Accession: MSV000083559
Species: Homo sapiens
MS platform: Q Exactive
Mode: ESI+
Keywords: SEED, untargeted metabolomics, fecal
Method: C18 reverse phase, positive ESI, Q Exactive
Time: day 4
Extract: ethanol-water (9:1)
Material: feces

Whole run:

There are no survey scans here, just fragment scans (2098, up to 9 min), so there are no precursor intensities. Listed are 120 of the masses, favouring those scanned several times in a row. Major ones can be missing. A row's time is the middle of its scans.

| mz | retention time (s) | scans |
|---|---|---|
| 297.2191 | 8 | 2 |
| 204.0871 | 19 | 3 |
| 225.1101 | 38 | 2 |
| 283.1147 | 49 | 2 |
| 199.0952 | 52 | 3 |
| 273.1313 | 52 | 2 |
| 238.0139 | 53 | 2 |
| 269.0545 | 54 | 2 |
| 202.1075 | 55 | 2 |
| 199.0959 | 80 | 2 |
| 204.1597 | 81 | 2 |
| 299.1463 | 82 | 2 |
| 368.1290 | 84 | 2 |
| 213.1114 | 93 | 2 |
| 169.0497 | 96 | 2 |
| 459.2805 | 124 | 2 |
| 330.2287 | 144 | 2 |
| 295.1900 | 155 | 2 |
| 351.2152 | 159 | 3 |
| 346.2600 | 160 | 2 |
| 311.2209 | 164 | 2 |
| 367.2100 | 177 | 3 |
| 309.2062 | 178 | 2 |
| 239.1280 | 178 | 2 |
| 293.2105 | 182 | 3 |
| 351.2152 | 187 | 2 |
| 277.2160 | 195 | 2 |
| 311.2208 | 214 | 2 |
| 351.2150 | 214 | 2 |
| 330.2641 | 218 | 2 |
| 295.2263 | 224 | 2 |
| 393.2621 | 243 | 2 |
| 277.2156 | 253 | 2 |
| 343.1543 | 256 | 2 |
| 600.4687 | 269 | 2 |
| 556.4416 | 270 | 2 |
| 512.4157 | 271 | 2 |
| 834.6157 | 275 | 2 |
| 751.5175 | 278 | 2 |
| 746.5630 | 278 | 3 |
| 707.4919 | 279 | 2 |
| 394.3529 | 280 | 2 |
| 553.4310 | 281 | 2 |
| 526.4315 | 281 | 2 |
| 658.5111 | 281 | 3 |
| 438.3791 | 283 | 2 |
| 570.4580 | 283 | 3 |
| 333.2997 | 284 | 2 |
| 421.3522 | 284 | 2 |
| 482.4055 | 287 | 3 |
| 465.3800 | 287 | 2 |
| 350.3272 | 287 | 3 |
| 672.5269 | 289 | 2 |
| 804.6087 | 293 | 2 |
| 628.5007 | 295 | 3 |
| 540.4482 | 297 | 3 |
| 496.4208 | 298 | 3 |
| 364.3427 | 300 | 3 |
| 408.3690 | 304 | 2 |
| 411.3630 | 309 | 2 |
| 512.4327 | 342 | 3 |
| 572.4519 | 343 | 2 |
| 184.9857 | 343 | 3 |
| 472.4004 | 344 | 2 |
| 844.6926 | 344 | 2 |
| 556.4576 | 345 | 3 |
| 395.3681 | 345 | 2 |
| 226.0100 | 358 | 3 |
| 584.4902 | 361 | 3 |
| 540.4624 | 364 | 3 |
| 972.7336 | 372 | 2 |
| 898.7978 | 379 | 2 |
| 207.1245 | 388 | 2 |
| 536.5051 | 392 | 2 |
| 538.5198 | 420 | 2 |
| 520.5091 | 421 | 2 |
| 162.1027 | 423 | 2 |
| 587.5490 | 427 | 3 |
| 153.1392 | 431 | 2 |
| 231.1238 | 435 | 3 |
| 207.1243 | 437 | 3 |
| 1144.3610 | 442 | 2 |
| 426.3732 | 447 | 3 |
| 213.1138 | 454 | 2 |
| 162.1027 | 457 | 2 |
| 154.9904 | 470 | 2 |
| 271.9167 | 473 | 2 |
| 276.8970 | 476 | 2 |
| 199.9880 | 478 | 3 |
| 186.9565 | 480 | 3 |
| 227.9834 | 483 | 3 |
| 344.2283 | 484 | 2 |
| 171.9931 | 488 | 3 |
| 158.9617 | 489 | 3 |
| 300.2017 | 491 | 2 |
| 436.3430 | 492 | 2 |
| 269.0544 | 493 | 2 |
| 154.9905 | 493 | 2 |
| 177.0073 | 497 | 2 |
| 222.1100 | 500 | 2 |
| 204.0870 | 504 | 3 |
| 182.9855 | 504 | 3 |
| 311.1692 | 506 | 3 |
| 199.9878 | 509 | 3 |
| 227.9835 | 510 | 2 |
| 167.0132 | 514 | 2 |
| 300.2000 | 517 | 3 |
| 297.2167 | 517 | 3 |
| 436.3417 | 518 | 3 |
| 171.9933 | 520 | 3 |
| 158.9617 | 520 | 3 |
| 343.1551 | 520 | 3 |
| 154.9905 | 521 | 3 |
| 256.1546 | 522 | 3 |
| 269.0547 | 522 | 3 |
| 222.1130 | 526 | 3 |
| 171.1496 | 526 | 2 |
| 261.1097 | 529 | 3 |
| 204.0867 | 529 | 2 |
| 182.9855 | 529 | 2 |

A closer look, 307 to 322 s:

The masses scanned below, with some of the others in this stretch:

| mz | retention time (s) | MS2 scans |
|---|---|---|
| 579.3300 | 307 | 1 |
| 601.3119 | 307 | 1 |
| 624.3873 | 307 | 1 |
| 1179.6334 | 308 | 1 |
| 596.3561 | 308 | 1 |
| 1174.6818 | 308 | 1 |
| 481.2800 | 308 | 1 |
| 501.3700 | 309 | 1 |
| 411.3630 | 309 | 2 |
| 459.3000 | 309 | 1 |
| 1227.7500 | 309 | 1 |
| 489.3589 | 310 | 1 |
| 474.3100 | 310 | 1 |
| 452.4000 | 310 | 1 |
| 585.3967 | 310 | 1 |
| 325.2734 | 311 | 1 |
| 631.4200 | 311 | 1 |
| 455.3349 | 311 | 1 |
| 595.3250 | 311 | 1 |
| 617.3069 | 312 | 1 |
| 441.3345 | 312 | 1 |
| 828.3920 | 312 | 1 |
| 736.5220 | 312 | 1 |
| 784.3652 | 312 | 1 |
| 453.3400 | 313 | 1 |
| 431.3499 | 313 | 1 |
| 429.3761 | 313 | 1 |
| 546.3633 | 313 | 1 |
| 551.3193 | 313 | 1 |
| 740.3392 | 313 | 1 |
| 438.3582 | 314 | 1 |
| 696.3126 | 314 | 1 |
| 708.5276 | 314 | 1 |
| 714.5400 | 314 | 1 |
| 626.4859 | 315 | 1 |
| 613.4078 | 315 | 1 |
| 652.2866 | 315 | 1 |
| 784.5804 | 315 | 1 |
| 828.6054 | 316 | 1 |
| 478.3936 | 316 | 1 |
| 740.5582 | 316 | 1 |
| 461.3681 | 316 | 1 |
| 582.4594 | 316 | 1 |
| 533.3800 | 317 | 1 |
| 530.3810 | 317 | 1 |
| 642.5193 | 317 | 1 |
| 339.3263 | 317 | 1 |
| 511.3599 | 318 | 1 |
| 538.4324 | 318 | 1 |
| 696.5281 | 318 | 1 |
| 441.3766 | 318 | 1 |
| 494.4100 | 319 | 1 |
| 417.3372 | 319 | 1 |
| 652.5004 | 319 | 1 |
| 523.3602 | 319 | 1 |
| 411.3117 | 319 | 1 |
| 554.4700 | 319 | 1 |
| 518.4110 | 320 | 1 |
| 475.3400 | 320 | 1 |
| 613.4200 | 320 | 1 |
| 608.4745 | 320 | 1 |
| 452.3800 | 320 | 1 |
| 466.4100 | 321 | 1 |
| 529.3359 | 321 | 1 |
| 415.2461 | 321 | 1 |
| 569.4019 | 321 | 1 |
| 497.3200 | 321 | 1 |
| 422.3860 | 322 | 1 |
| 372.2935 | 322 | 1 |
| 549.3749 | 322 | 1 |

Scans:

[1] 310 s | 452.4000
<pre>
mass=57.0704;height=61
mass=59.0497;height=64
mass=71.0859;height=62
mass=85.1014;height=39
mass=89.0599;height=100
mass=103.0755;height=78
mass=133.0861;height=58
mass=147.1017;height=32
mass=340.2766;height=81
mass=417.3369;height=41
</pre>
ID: Low-mass fragments fit 89.0599 C4H9O2+, 85.1014 C6H13+, 71.0859 C5H11+, 59.0497 C3H7O+, 57.0704 C4H9+.

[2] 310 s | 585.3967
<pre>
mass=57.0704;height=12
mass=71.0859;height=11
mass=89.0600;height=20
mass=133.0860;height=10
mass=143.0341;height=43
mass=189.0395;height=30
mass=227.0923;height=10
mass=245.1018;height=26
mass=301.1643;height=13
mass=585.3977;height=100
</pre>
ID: Best ion formula, uncertain: C30H58NaO9+. This spectrum alone may not be enough to confirm it. Confidence 0.56.
Ranked candidates for C30H58O9 [M+Na]+: CCCCCCCCCCCCCCCCCC(=O)OCCOCCOCCOCCOCCOCC(=O)O 0.35 | something else 0.65
Peaks: 57.0704 = C4H9+ | 71.0859 = C5H11+ | 89.0600 = C4H9O2+ | 133.0860 = C6H13O3+ | 143.0341 = C6H7O4+ | 189.0395 = C7H9O6+ | 227.0923 = C11H15O5+ | 245.1018 = C11H17O6+ | 585.3977 = precursor

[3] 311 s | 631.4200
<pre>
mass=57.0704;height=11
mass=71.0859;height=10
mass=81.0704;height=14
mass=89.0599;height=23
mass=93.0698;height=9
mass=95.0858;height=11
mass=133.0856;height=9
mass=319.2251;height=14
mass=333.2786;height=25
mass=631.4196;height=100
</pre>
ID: Low-mass fragments fit 95.0858 C7H11+, 93.0698 C7H9+, 89.0599 C4H9O2+, 81.0704 C6H9+, 71.0859 C5H11+, 57.0704 C4H9+. Ranked ion formulas (unconfirmed): C37H59O8+, score 0.40.

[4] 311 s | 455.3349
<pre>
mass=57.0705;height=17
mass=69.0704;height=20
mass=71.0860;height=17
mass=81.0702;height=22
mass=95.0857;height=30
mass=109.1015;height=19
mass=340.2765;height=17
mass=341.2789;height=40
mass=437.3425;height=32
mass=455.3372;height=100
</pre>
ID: Low-mass fragments fit 109.1015 C8H13+, 95.0857 C7H11+, 81.0702 C6H9+, 71.0860 C5H11+, 69.0704 C5H9+, 57.0705 C4H9+.

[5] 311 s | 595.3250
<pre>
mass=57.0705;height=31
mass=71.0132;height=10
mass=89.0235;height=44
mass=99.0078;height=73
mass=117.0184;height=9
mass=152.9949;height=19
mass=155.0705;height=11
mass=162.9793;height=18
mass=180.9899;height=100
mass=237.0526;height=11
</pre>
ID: Best ion formula, uncertain: C28H52O11P+. Confidence 0.65.
Peaks: 57.0705 = C4H9+ | 71.0132 = C3H3O2+ | 89.0235 = C3H5O3+ | 99.0078 = C4H3O3+ | 117.0184 = C4H5O4+ | 152.9949 = C3H6O5P+ | 155.0705 = C8H11O3+ | 162.9793 = C4H4O5P+ | 180.9899 = C4H6O6P+ | 237.0526 = C8H14O6P+

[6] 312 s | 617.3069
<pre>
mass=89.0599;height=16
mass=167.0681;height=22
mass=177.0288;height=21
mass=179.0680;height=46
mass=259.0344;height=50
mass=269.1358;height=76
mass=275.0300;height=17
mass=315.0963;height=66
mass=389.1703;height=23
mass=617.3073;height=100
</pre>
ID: Low-mass fragments fit 89.0599 C4H9O2+.

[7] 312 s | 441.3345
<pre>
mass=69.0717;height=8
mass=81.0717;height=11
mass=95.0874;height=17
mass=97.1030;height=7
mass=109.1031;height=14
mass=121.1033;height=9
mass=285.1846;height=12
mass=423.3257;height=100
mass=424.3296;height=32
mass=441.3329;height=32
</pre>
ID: Composition C29H45O3+; not identified further. This scan alone may not settle the call. Confidence 0.95.
Peaks: 285.1846 = C19H25O2+ | 423.3257 = C29H43O2+ loss of H2O | 441.3329 = precursor

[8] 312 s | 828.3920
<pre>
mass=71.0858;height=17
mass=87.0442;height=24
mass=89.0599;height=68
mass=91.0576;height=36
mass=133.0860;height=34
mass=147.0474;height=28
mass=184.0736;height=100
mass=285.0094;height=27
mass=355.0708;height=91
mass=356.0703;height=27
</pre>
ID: Low-mass fragments fit 89.0599 C4H9O2+, 87.0442 C4H7O2+, 71.0858 C5H11+.

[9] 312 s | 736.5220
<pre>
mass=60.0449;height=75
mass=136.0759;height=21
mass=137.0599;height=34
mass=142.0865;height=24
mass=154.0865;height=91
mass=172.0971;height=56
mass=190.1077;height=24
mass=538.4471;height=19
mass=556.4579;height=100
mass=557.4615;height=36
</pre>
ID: Best ion formula, uncertain: C36H75NNaO12+. This ion alone may not settle the call. Confidence 0.63.
Peaks: 60.0449 = C2H6NO+ | 136.0759 = C8H10NO+ | 137.0599 = C8H9O2+ | 142.0865 = C7H12NO2+ | 154.0865 = C8H12NO2+ | 172.0971 = C8H14NO3+ | 190.1077 = C8H16NO4+ | 538.4471 = C30H61NNaO5+ | 556.4579 = C30H63NNaO6+

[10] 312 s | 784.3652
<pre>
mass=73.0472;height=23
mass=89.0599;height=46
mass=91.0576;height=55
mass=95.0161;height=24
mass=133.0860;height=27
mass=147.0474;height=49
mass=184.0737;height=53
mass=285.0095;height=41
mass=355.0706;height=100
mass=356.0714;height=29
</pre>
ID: Low-mass fragments fit 89.0599 C4H9O2+.

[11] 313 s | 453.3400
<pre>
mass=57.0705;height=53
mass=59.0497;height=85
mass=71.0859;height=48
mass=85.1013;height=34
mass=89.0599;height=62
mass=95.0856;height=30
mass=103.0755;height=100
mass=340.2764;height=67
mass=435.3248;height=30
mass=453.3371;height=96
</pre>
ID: Best ion formula, uncertain: C30H45O3+. This scan alone may not settle the call. Confidence 0.78.
Peaks: 57.0705 = C4H9+ | 59.0497 = C3H7O+ | 71.0859 = C5H11+ | 85.1013 = C6H13+ | 95.0856 = C7H11+ | 103.0755 = C5H11O2+ | 340.2764 = C24H36O+• | 435.3248 = C30H43O2+ loss of H2O | 453.3371 = precursor

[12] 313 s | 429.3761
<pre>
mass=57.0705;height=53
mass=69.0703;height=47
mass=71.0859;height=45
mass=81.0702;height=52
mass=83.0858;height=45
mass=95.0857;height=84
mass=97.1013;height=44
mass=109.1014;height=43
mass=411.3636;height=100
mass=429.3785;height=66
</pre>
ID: Precursor loses H2O to 411.3636. Ranked ion formulas (unconfirmed): C29H49O2+, score 0.79; C26H53O2S+, score 0.13. Under C29H49O2+: assigned ions: 411.3636 C29H47O+, 109.1014 C8H13+, 97.1013 C7H13+, 95.0857 C7H11+, 83.0858 C6H11+, 81.0702 C6H9+, 71.0859 C5H11+, 69.0703 C5H9+, 57.0705 C4H9+.

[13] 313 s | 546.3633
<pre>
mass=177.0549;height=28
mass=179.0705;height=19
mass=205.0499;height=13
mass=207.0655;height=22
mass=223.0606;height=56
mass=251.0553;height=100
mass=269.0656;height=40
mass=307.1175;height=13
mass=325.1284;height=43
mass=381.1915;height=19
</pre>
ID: C28H52NO9+; most likely C28H48O9 as [M+NH4]+. No structure assigned. Confidence 0.88.
Peaks: 177.0549 = C10H9O3+ | 179.0705 = C10H11O3+ | 205.0499 = C11H9O4+ | 207.0655 = C11H11O4+ | 223.0606 = C11H11O5+ | 251.0553 = C12H11O6+ | 269.0656 = C12H13O7+

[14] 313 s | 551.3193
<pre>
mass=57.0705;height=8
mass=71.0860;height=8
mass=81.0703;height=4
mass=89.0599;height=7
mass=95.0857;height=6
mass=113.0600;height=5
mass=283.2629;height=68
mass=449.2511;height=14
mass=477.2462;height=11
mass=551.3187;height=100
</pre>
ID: Elutes with scan 13, and the two masses fit one molecule, C28H48O9, as [M+NH4]+ there and [M+Na]+ here. That would make the ion C28H48NaO9+.
Peaks: 57.0705 = C4H9+ | 71.0860 = C5H11+ | 81.0703 = C6H9+ | 89.0599 = C4H9O2+ | 95.0857 = C7H11+ | 113.0600 = C6H9O2+ | 283.2629 = C18H35O2+ | 477.2462 = C24H38NaO8+ loss of C4H10O | 551.3187 = precursor

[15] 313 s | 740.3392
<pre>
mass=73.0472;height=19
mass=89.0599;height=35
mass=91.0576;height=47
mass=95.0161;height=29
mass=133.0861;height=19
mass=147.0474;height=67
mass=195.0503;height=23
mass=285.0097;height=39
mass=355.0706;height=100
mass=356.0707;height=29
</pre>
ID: Low-mass fragments fit 89.0599 C4H9O2+.

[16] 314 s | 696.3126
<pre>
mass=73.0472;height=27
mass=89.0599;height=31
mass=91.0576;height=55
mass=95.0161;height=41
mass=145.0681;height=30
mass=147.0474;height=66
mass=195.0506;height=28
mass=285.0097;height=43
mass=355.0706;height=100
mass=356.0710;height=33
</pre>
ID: Low-mass fragments fit 89.0599 C4H9O2+.

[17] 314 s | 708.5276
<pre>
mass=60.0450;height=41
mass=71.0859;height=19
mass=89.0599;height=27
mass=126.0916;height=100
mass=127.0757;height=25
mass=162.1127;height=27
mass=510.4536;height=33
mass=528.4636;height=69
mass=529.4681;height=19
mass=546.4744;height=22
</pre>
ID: Best ion formula, uncertain: C35H75NNaO11+. This ion alone may not settle the call. Confidence 0.80.
Peaks: 60.0450 = C2H6NO+ | 71.0859 = C5H11+ | 89.0599 = C4H9O2+ | 126.0916 = C7H12NO+ | 127.0757 = C7H11O2+ | 162.1127 = C7H16NO3+ | 510.4536 = C29H61NNaO4+ | 546.4744 = C31H64NO6+

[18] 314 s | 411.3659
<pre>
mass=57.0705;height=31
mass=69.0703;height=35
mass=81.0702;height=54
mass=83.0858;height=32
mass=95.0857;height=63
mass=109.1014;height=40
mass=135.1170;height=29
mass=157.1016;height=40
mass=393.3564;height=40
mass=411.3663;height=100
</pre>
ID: Precursor loses H2O to 393.3564. Ranked ion formulas (unconfirmed): C26H51OS+, score 0.59. Under C26H51OS+: fragment formulas: 393.3564 C26H49S+, 135.1170 C10H15+, 109.1014 C8H13+, 95.0857 C7H11+, 83.0858 C6H11+, 81.0702 C6H9+, 69.0703 C5H9+, 57.0705 C4H9+.

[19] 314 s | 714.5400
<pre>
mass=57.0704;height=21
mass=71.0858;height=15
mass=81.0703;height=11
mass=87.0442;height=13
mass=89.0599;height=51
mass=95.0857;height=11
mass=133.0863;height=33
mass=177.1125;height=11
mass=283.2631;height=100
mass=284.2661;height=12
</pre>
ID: [M+NH4]+ of C36H72O12; a weak lead is CCCCCCCCCCCCCCCC(=O)OCCOCCOCCOCCOCCOCCOCCOCCOCCOCCO or something close to it. Confidence 0.60. Likely class: Fatty Acyls.
Peaks: 57.0704 = C4H9+ | 71.0858 = C5H11+ | 81.0703 = C6H9+ | 87.0442 = C4H7O2+ | 89.0599 = C4H9O2+ | 95.0857 = C7H11+ | 133.0863 = C6H13O3+ | 177.1125 = C8H17O4+ | 283.2631 = C18H35O2+

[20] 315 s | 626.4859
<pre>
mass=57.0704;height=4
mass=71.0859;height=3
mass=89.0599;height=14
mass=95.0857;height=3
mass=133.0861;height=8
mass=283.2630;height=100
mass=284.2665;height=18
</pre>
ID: Likely CCCCCCCCCCCCCCCC(=O)OCCOCCOCCOCCOCCOCCOCCOCCO or a close isomer (C32H64O10, [M+NH4]+). Confidence 0.78. Likely class: Fatty Acyls.
Peaks: 89.0599 = C4H9O2+ | 133.0861 = C6H13O3+ | 283.2630 = C18H35O2+

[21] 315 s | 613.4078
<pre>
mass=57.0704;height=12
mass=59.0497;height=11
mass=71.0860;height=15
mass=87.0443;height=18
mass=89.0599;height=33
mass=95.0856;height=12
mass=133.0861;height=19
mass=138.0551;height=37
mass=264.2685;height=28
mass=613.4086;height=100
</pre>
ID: C35H58NaO7+; most likely C35H58O7 as [M+Na]+. No structure assigned. This ion alone may not settle the call. Confidence 0.80.
Peaks: 57.0704 = C4H9+ | 59.0497 = C3H7O+ | 71.0860 = C5H11+ | 87.0443 = C4H7O2+ | 95.0856 = C7H11+ | 613.4086 = precursor

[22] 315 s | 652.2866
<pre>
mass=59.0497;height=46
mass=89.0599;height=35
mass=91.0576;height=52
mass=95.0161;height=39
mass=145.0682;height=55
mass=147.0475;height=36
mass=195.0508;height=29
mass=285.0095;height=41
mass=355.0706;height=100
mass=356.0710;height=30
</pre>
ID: Low-mass fragments fit 89.0599 C4H9O2+, 59.0497 C3H7O+.

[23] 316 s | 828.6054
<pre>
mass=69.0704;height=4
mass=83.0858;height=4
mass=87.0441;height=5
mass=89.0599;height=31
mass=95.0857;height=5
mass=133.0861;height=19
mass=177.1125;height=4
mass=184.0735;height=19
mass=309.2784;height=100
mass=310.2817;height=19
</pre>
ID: [M+NH4]+ of C42H82O14; a weak lead is CCCCCCCCC=CCCCCCCCC(=O)OCCOCCOCCOCCOCCOCCOCCOCCOCCOCCOCCOCCO or something close to it. Confidence 0.68.
Peaks: 87.0441 = C4H7O2+ | 89.0599 = C4H9O2+ | 95.0857 = C7H11+ | 133.0861 = C6H13O3+ | 177.1125 = C8H17O4+ | 309.2784 = C20H37O2+

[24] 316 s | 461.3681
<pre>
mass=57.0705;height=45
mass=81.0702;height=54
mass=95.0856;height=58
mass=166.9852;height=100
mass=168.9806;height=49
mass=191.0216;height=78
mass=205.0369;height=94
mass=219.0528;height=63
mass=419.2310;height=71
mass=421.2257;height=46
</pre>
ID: Low-mass fragments fit 95.0856 C7H11+, 81.0702 C6H9+, 57.0705 C4H9+.

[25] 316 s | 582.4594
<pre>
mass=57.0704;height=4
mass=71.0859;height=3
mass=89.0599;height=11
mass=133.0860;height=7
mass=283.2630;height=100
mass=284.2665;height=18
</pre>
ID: Likely CCCCCCCCCCCCCCCC(=O)OCCOCCOCCOCCOCCOCCOCCO or a close isomer (C30H60O9, [M+NH4]+). Confidence 0.71.
Peaks: 89.0599 = C4H9O2+ | 133.0860 = C6H13O3+ | 283.2630 = C18H35O2+

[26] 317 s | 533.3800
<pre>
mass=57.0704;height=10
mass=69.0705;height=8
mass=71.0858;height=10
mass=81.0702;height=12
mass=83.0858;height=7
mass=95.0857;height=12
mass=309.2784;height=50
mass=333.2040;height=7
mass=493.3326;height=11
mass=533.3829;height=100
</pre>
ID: Best ion formula, uncertain: C30H54NaO6+. This spectrum alone may not be enough to confirm it. Confidence 0.54.
Peaks: 57.0704 = C4H9+ | 69.0705 = C5H9+ | 71.0858 = C5H11+ | 81.0702 = C6H9+ | 83.0858 = C6H11+ | 95.0857 = C7H11+ | 333.2040 = C18H30NaO4+ | 533.3829 = precursor

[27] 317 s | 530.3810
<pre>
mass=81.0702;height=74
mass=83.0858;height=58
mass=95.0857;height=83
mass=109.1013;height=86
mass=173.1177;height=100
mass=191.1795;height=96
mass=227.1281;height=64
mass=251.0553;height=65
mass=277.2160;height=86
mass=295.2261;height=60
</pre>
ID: C32H52NO5+; most likely C32H48O5 as [M+NH4]+. No structure assigned. This scan alone may not settle the call. Confidence 0.80.
Peaks: 81.0702 = C6H9+ | 83.0858 = C6H11+ | 95.0857 = C7H11+ | 109.1013 = C8H13+ | 173.1177 = C9H17O3+ | 191.1795 = C14H23+ | 227.1281 = C12H19O4+ | 277.2160 = C18H29O2+ | 295.2261 = C18H31O3+

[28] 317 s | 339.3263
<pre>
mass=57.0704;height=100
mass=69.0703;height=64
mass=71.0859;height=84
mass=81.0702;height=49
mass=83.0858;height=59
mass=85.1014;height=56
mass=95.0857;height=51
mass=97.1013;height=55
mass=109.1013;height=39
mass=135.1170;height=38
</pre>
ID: C22H43O2+; most likely C22H44O3 as [M+H-H2O]+. No structure assigned. Confidence 0.83. Likely class: Fatty Acyls.
Peaks: 57.0704 = C4H9+ | 69.0703 = C5H9+ | 71.0859 = C5H11+ | 81.0702 = C6H9+ | 83.0858 = C6H11+ | 85.1014 = C6H13+ | 95.0857 = C7H11+ | 97.1013 = C7H13+ | 109.1013 = C8H13+ | 135.1170 = C10H15+

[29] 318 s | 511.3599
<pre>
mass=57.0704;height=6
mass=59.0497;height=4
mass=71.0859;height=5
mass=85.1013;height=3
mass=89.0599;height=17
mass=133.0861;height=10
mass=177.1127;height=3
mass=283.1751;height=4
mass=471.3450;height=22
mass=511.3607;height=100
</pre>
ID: Best ion formula, uncertain: C27H52NaO7+. This ion alone may not settle the call. Confidence 0.57.
Peaks: 57.0704 = C4H9+ | 59.0497 = C3H7O+ | 71.0859 = C5H11+ | 85.1013 = C6H13+ | 283.1751 = C12H27O7+ | 511.3607 = precursor

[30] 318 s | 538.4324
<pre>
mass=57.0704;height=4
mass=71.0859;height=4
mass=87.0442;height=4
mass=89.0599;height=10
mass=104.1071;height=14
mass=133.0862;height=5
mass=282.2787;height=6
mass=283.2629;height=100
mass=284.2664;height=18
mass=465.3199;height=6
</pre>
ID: [M+NH4]+ of C28H56O8; a weak lead is CCCCCCCCCCCCCCCC(=O)OCCOCCOCCOCCOCCOCCO or something close to it. Confidence 0.59.
Peaks: 57.0704 = C4H9+ | 71.0859 = C5H11+ | 282.2787 = C18H36NO+ | 283.2629 = C18H35O2+

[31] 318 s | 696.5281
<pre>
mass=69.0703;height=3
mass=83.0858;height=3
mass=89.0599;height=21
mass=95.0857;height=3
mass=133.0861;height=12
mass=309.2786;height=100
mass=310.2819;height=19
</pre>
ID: [M+NH4]+ of C36H70O11; a weak lead is CCCCCCCCC=CCCCCCCCC(=O)OCCOCCOCCOCCOCCOCCOCCOCCOCCO or something close to it. Confidence 0.65. Likely class: Fatty Acyls.
Peaks: 89.0599 = C4H9O2+ | 133.0861 = C6H13O3+ | 309.2786 = C20H37O2+

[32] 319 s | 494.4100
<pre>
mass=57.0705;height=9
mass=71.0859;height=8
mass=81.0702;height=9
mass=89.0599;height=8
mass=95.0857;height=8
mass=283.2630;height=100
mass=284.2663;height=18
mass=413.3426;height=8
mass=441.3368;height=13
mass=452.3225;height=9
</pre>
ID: Low-mass fragments fit 95.0857 C7H11+, 89.0599 C4H9O2+, 81.0702 C6H9+, 71.0859 C5H11+, 57.0705 C4H9+.

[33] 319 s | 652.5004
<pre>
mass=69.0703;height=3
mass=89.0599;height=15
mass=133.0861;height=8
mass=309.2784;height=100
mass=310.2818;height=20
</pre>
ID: [M+NH4]+ of C34H66O10; a weak lead is CCCCCCCCC=CCCCCCCCC(=O)OCCOCCOCCOCCOCCOCCOCCOCCO or something close to it. Confidence 0.59. Likely class: Fatty Acyls.
Peaks: 309.2784 = C20H37O2+

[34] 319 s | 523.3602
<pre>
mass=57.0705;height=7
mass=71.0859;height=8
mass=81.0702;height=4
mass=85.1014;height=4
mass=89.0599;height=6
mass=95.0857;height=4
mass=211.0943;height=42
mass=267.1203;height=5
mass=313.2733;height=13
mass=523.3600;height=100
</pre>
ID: Best ion formula, uncertain: C28H52NaO7+.
Peaks: 57.0705 = C4H9+ | 71.0859 = C5H11+ | 81.0702 = C6H9+ | 85.1014 = C6H13+ | 95.0857 = C7H11+ | 211.0943 = C9H16NaO4+ | 267.1203 = C12H20NaO5+ | 313.2733 = C19H37O3+ | 523.3600 = precursor

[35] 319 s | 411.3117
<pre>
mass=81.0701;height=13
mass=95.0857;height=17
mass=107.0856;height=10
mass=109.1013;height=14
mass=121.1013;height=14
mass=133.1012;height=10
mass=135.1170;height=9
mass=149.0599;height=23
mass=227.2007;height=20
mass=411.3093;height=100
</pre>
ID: Best ion formula, uncertain: C24H43O5+. This scan alone may not settle the call. Confidence 0.78.
Ranked candidates for C24H42O5 [M+H]+: CC(CCC(=O)O)C1CCCC2C(O)CC3CC(O)CCC3(C)C2CCC1(C)O 0.10 | CC(C(=O)O)C1CCC(C)(CCC2(C)C(C)CCC3C(C)(C)CCCC32O)OO1 0.08 | something else 0.82
Peaks: 81.0701 = C6H9+ | 95.0857 = C7H11+ | 107.0856 = C8H11+ | 109.1013 = C8H13+ | 121.1013 = C9H13+ | 133.1012 = C10H13+ | 135.1170 = C10H15+ | 149.0599 = C9H9O2+ | 227.2007 = C14H27O2+ | 411.3093 = precursor

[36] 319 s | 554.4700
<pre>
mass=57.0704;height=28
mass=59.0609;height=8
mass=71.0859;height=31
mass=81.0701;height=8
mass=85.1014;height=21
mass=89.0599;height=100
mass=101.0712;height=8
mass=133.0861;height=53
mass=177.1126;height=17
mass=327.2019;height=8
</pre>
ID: Low-mass fragments fit 101.0712 C4H9N2O+, 89.0599 C4H9O2+, 85.1014 C6H13+, 81.0701 C6H9+, 71.0859 C5H11+, 59.0609 C2H7N2+, 57.0704 C4H9+.

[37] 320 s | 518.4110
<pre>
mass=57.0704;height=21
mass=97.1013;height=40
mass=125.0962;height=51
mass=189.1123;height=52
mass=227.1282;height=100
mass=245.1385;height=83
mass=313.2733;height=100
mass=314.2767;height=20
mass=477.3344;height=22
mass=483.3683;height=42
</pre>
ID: Low-mass fragments fit 97.1013 C7H13+, 57.0704 C4H9+.

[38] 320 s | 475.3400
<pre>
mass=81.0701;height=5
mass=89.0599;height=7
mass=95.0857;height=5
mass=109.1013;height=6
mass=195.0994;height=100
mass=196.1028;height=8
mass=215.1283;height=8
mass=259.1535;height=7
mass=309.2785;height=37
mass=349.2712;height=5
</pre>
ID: Best ion formula, uncertain: C29H47O5+. Much of the strong signal is not assigned to this ion.

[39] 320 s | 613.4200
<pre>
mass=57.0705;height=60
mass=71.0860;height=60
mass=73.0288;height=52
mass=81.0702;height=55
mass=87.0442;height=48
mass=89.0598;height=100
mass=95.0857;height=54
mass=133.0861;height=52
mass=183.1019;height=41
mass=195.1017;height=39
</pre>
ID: Low-mass fragments fit 95.0857 C7H11+, 89.0598 C4H9O2+, 87.0442 C4H7O2+, 81.0702 C6H9+, 73.0288 C3H5O2+, 71.0860 C5H11+, 57.0705 C4H9+.

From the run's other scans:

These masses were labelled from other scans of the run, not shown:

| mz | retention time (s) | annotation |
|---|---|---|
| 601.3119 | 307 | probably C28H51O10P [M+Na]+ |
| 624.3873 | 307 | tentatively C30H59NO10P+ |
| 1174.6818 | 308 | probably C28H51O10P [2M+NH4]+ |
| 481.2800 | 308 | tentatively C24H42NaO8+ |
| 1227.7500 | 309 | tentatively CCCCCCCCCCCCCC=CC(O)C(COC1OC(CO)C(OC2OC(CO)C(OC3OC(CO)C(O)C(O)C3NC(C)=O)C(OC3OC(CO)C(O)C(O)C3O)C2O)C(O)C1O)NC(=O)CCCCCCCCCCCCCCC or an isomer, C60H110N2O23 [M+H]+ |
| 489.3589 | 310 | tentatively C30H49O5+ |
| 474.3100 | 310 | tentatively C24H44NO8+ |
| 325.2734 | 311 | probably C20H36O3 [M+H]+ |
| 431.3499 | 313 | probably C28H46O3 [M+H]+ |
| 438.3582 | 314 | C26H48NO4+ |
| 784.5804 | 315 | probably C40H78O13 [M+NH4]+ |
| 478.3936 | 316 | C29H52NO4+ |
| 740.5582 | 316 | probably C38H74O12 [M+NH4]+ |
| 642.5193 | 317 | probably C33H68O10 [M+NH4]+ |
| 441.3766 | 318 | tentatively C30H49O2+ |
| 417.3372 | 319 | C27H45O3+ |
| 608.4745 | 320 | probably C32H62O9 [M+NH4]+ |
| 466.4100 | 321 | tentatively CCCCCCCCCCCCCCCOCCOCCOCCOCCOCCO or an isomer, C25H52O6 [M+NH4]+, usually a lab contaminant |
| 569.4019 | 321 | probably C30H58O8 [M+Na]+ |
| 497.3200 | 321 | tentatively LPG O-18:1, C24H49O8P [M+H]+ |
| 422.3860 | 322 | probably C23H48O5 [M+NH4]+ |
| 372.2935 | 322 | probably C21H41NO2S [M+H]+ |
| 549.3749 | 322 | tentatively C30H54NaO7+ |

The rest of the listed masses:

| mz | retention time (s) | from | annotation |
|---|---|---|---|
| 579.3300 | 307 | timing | probably [M+H]+ of the molecule that gives 601.3119 (C28H51O10P) |
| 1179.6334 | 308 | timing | probably [2M+Na]+ of the molecule that gives 601.3119 (C28H51O10P) |
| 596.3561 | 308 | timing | probably [M+NH4]+ of the molecule that gives 601.3119 (C28H51O10P) |
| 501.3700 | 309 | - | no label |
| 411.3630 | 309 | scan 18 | no label |
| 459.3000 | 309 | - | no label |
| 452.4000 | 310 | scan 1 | no label |
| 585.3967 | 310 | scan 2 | tentatively C30H58NaO9+ |
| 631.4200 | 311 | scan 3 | no label |
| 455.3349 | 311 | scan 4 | no label |
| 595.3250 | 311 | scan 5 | tentatively C28H52O11P+ |
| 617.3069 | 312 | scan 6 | no label |
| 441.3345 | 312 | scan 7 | probably C29H45O3+ |
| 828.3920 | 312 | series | probably an ethoxylated polymer, in a series with steps of C2H4O |
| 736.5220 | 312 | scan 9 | tentatively C36H75NNaO12+ |
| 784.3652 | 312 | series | probably an ethoxylated polymer, in a series with steps of C2H4O |
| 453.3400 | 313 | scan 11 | tentatively C30H45O3+ |
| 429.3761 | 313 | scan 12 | no label |
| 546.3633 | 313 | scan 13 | probably C28H48O9 [M+NH4]+ |
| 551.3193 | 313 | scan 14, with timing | probably [M+Na]+ of the molecule that gives 546.3633 (C28H48O9) |
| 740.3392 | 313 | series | probably an ethoxylated polymer, in a series with steps of C2H4O |
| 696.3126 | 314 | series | probably an ethoxylated polymer, in a series with steps of C2H4O |
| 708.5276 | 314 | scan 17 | tentatively C35H75NNaO11+ |
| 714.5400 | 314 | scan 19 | tentatively CCCCCCCCCCCCCCCC(=O)OCCOCCOCCOCCOCCOCCOCCOCCOCCOCCO or an isomer, C36H72O12 [M+NH4]+, usually a lab contaminant |
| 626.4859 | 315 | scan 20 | likely CCCCCCCCCCCCCCCC(=O)OCCOCCOCCOCCOCCOCCOCCOCCO or an isomer, C32H64O10 [M+NH4]+, usually a lab contaminant |
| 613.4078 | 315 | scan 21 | probably C35H58O7 [M+Na]+ |
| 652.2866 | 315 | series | probably an ethoxylated polymer, in a series with steps of C2H4O |
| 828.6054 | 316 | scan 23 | tentatively CCCCCCCCC=CCCCCCCCC(=O)OCCOCCOCCOCCOCCOCCOCCOCCOCCOCCOCCOCCO or an isomer, C42H82O14 [M+NH4]+, usually a lab contaminant |
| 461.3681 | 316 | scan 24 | no label |
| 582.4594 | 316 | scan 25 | likely CCCCCCCCCCCCCCCC(=O)OCCOCCOCCOCCOCCOCCOCCO or an isomer, C30H60O9 [M+NH4]+, usually a lab contaminant |
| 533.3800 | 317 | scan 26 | tentatively C30H54NaO6+ |
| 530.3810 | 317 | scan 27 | probably C32H48O5 [M+NH4]+ |
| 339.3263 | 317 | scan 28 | probably C22H44O3 [M+H-H2O]+ |
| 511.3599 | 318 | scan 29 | tentatively C27H52NaO7+ |
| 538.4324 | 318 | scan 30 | tentatively CCCCCCCCCCCCCCCC(=O)OCCOCCOCCOCCOCCOCCO or an isomer, C28H56O8 [M+NH4]+, usually a lab contaminant |
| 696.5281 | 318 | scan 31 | tentatively CCCCCCCCC=CCCCCCCCC(=O)OCCOCCOCCOCCOCCOCCOCCOCCOCCO or an isomer, C36H70O11 [M+NH4]+, usually a lab contaminant |
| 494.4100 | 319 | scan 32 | no label |
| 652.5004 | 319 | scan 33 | tentatively CCCCCCCCC=CCCCCCCCC(=O)OCCOCCOCCOCCOCCOCCOCCOCCO or an isomer, C34H66O10 [M+NH4]+, usually a lab contaminant |
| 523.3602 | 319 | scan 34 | tentatively C28H52NaO7+ |
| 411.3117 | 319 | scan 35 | tentatively C24H43O5+ |
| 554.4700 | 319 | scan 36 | no label |
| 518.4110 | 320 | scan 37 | no label |
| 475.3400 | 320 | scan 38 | tentatively C29H47O5+ (the spectrum may be mixed) |
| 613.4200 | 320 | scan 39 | no label |
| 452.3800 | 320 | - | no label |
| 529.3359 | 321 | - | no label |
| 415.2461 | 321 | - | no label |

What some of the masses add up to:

- At 307 s, 4 masses probably come from one molecule, C28H51O10P: 601.3119 [M+Na]+, 579.3300 [M+H]+, 596.3561 [M+NH4]+ and 1179.6334 [2M+Na]+.
- At 313 s, 2 masses probably come from one molecule, C28H48O9: 546.3633 [M+NH4]+ and 551.3193 [M+Na]+.